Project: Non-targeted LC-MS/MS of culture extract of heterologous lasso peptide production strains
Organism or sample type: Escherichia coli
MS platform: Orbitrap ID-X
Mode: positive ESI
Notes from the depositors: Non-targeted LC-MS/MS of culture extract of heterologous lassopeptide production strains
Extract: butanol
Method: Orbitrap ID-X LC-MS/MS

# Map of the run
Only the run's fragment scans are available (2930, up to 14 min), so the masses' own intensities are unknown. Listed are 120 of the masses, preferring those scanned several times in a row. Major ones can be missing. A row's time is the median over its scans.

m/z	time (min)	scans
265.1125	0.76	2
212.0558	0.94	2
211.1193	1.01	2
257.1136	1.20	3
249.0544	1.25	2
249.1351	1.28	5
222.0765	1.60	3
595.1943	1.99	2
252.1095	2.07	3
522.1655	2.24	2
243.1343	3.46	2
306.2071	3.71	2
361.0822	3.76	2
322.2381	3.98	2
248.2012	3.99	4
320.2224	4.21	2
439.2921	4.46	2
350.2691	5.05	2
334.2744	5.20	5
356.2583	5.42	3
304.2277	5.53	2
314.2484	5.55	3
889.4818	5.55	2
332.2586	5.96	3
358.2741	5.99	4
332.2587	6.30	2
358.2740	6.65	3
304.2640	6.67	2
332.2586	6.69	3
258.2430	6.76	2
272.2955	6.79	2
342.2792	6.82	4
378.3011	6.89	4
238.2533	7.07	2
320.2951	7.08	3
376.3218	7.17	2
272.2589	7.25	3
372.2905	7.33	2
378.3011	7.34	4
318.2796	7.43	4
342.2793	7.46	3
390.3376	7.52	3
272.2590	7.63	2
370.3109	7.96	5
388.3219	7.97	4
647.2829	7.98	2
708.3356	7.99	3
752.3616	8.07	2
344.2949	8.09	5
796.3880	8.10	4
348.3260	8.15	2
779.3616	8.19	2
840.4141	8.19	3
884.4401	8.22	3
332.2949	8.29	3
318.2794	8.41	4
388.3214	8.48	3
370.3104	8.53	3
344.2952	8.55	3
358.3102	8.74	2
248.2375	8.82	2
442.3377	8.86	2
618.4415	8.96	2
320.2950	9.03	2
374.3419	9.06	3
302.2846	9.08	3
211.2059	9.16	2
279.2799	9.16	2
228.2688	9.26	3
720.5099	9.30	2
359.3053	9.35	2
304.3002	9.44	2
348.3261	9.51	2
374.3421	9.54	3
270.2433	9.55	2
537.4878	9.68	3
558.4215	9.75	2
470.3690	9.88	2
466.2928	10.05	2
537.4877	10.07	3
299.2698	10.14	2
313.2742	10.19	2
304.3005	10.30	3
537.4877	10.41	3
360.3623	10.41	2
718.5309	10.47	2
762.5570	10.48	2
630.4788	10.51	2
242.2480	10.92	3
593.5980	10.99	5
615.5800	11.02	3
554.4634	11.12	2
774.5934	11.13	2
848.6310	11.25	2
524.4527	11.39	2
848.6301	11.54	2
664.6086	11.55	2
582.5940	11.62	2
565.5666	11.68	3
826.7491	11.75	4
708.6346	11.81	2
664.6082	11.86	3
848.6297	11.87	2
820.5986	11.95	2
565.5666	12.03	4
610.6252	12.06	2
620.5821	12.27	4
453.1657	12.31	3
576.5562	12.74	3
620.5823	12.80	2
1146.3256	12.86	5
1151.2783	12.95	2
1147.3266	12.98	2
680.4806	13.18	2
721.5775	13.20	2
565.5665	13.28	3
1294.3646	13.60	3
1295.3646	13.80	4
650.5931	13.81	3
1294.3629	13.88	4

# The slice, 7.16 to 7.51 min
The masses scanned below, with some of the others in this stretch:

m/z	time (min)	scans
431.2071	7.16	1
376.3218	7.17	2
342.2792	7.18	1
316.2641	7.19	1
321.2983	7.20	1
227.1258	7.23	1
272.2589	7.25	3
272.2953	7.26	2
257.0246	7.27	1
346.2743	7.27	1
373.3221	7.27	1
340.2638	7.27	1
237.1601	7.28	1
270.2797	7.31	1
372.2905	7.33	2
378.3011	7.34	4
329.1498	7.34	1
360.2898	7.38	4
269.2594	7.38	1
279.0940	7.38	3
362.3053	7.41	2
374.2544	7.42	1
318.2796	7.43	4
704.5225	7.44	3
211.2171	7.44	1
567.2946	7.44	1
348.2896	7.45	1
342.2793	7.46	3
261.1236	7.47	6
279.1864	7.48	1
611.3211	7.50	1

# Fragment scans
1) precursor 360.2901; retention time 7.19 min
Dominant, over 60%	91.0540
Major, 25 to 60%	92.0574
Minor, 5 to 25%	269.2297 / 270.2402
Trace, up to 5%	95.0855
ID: Composition C23H38NO2+; not identified further. (p = 0.99).
Peaks:
95.0855 C7H11+
91.0540 C7H7+

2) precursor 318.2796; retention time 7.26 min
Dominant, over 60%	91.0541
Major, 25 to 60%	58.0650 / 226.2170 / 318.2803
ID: Composition C21H36NO+; not identified further. (p = 1.00). Likely class: Benzene and substituted derivatives.
Peaks:
318.2803 C21H36NO+ precursor
226.2170 C14H28NO+
91.0541 C7H7+
58.0650 C3H8N+

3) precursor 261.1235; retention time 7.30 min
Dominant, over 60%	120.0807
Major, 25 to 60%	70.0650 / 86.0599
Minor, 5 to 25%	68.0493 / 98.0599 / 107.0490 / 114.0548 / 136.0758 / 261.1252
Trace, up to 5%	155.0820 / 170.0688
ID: Likely formula C14H16N2O3 ([M+H]+, ion C14H17N2O3+). (p = 0.94). Likely class: Carboxylic acids and derivatives.
Peaks:
261.1252 C14H17N2O3+ precursor
155.0820 C7H11N2O2+
136.0758 C8H10NO+
120.0807 C8H10N+
114.0548 C5H8NO2+
107.0490 C7H7O+
98.0599 C5H8NO+
86.0599 C4H8NO+
70.0650 C4H8N+
68.0493 C4H6N+

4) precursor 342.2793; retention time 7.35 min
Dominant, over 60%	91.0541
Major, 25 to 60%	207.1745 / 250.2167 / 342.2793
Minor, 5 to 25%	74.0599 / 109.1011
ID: Composition C23H36NO+; not identified further. (p = 1.00).
Peaks:
342.2793 C23H36NO+ precursor
250.2167 C16H28NO+
207.1745 C14H23O+
109.1011 C8H13+
91.0541 C7H7+
74.0599 C3H8NO+

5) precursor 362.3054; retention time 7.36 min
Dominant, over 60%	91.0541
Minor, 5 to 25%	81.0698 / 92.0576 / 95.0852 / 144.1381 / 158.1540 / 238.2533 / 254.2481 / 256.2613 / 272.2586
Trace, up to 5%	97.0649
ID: Composition C23H40NO2+; not identified further. (p = 0.99).
Peaks:
272.2586 C16H34NO2+
254.2481 C16H32NO+
238.2533 C16H32N+
158.1540 C9H20NO+
144.1381 C8H18NO+
97.0649 C6H9O+
95.0852 C7H11+
91.0541 C7H7+
81.0698 C6H9+
Candidates for C23H40NO2 [M]+, with the chance of each:
C[N+](C)(CCCCCCCCCCCCCC(=O)O)Cc1ccccc1 0.15
something else 0.85

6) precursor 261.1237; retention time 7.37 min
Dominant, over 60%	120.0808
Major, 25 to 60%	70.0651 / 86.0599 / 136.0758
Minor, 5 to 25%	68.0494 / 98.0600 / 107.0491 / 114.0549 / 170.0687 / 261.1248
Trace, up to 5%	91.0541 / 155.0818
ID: Likely formula C14H16N2O3 ([M+H]+, ion C14H17N2O3+). (p = 0.94). Likely class: Carboxylic acids and derivatives.
Peaks:
261.1248 C14H17N2O3+ precursor
155.0818 C7H11N2O2+
136.0758 C8H10NO+
120.0808 C8H10N+
114.0549 C5H8NO2+
107.0491 C7H7O+
98.0600 C5H8NO+
91.0541 C7H7+
86.0599 C4H8NO+
70.0651 C4H8N+
68.0494 C4H6N+

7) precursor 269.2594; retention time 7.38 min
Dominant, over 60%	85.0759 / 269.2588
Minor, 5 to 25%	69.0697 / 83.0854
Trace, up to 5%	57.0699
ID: Composition C16H33N2O+; not identified further. This scan alone may not settle the call. (p = 0.96).
Peaks:
269.2588 C16H33N2O+ precursor
85.0759 C4H9N2+
83.0854 C6H11+
69.0697 C5H9+
57.0699 C4H9+
Candidates for C16H32N2O [M+H]+, with the chance of each:
1-dodecyldiazinan-3-one, CCCCCCCCCCCCN1CCCC(=O)N1 0.07
N-pyrrolidin-1-yldodecanamide, CCCCCCCCCCCC(=O)NN1CCCC1 0.06
something else 0.87

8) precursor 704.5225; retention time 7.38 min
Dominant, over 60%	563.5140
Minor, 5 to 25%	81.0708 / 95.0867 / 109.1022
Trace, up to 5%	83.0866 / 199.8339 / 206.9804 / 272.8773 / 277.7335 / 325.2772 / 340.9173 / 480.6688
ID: Composition C38H75NO8P+; not identified further. (p = 0.91). Likely class: Glycerophospholipids.
Peaks:
563.5140 C33H72O4P+
81.0708 C6H9+

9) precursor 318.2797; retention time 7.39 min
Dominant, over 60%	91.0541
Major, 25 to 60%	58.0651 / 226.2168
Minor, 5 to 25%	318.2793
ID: Likely formula C21H36NO ([M]+, ion C21H36NO+). (p = 0.94). Likely class: Benzene and substituted derivatives.
Peaks:
318.2793 C21H36NO+ precursor
226.2168 C14H28NO+
91.0541 C7H7+
58.0651 C3H8N+
Candidates for C21H36NO [M]+, with the chance of each:
CC(=O)CCCCCCCCCC[N+](C)(C)Cc1ccccc1 (in silico) 0.23
something else 0.77

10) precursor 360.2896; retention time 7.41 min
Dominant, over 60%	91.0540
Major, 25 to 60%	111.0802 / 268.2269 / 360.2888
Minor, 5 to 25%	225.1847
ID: Composition C23H38NO2+; not identified further. (p = 0.95).
Peaks:
360.2888 C23H38NO2+ precursor
268.2269 C16H30NO2+
225.1847 C14H25O2+
111.0802 C7H11O+
91.0540 C7H7+

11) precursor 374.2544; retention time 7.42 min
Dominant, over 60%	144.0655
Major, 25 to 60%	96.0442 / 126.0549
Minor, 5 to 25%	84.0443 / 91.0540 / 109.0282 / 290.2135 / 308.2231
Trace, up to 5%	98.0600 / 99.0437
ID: Composition C19H36NO6+; not identified further. (p = 0.93).
Peaks:
144.0655 C6H10NO3+
126.0549 C6H8NO2+
109.0282 C6H5O2+
99.0437 C5H7O2+
98.0600 C5H8NO+
96.0442 C5H6NO+
91.0540 C7H7+
84.0443 C4H6NO+

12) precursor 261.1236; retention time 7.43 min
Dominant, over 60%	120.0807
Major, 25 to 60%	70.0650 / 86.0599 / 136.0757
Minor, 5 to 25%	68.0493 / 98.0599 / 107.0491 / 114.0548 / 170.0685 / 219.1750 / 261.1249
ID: Likely formula C14H16N2O3 ([M+H]+, ion C14H17N2O3+). (p = 0.94). Likely class: Carboxylic acids and derivatives.
Peaks:
261.1249 C14H17N2O3+ precursor
136.0757 C8H10NO+
120.0807 C8H10N+
114.0548 C5H8NO2+
107.0491 C7H7O+
98.0599 C5H8NO+
86.0599 C4H8NO+
70.0650 C4H8N+
68.0493 C4H6N+

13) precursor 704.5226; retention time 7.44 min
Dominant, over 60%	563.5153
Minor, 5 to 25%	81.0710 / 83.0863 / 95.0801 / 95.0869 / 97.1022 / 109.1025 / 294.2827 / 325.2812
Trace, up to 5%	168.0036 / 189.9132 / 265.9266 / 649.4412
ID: Composition C38H75NO8P+; not identified further. (p = 0.91). Likely class: Glycerophospholipids.
Peaks:
563.5153 C33H72O4P+
83.0863 C6H11+

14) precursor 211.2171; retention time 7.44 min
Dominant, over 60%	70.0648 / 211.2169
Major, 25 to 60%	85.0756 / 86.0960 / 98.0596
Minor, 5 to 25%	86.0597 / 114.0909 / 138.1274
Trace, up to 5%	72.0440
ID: Composition C13H27N2+; not identified further. (p = 0.98).
Peaks:
211.2169 C13H27N2+ precursor
138.1274 C9H16N+
86.0960 C5H12N+
85.0756 C4H9N2+
70.0648 C4H8N+

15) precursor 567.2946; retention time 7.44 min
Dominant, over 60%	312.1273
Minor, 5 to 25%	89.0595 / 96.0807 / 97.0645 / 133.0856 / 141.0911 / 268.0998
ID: By mass alone: 141.0911 C8H13O2+, 133.0856 C6H13O3+, 97.0645 C6H9O+, 96.0807 C6H10N+, 89.0595 C4H9O2+.

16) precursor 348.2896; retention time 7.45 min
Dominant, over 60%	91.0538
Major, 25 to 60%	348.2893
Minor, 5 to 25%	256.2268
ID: Likely formula C22H38NO2 ([M]+, ion C22H38NO2+). (p = 0.87).
Peaks:
348.2893 C22H38NO2+ precursor
256.2268 C15H30NO2+
91.0538 C7H7+
Candidates for C22H38NO2 [M]+, with the chance of each:
C[N+](C)(CCCCCCCCCCCCC(=O)O)Cc1ccccc1 (in silico) 0.14
something else 0.86

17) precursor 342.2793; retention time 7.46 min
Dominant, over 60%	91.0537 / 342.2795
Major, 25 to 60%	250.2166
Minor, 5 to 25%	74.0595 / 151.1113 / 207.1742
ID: Composition C23H36NO+; not identified further. (p = 1.00).
Peaks:
342.2795 C23H36NO+ precursor
250.2166 C16H28NO+
207.1742 C14H23O+
151.1113 C10H15O+
91.0537 C7H7+
74.0595 C3H8NO+

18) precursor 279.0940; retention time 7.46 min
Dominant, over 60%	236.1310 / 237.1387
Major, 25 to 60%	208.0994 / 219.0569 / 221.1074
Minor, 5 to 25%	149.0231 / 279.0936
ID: Tentative composition C18H16OP+. Much of the strong signal is not assigned to this ion.

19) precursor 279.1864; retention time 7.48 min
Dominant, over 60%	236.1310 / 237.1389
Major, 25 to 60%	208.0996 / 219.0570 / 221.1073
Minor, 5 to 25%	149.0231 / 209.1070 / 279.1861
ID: Likely formula C19H22N2 ([M+H]+, ion C19H23N2+). (p = 0.89).
Peaks:
279.1861 C19H23N2+ precursor
237.1389 C16H17N2+
236.1310 C16H16N2+•
221.1073 C15H13N2+
209.1070 C14H13N2+
208.0996 C14H12N2+•
Candidates for C19H22N2 [M+H]+, with the chance of each:
CCN(c1ccc(-c2cc3ccccc3[nH]2)cc1)C(C)C (in silico) 0.10
something else 0.90

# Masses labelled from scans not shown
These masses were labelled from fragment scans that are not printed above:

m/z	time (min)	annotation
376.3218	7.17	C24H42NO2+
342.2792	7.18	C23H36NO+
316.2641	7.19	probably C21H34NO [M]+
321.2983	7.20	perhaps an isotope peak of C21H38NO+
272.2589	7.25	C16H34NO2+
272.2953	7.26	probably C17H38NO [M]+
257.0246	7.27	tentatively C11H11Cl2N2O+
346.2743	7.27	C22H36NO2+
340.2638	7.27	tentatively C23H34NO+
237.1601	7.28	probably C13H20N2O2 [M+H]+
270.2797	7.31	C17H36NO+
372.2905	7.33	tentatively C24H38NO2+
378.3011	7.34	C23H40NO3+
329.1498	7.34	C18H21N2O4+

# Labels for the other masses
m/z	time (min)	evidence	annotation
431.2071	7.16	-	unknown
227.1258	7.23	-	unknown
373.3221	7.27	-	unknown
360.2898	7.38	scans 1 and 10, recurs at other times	C23H38NO2+ (perhaps background, or a peak's tail)
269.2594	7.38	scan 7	probably C16H33N2O+
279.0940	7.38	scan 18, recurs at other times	tentatively C18H16OP+ (the spectrum may be mixed) (perhaps background, or a peak's tail)
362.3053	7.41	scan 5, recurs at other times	C23H40NO2+ (perhaps background, or a peak's tail)
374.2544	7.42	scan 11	C19H36NO6+
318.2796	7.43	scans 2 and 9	probably C21H36NO [M]+
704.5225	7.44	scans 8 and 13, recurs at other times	C38H75NO8P+ (perhaps background, or a peak's tail)
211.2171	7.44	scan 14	C13H27N2+
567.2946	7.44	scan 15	unknown
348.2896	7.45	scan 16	probably C22H38NO2 [M]+
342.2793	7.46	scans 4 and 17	C23H36NO+
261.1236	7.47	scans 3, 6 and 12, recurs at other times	probably C14H16N2O3 [M+H]+ (perhaps background, or a peak's tail)
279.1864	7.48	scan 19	probably C19H22N2 [M+H]+
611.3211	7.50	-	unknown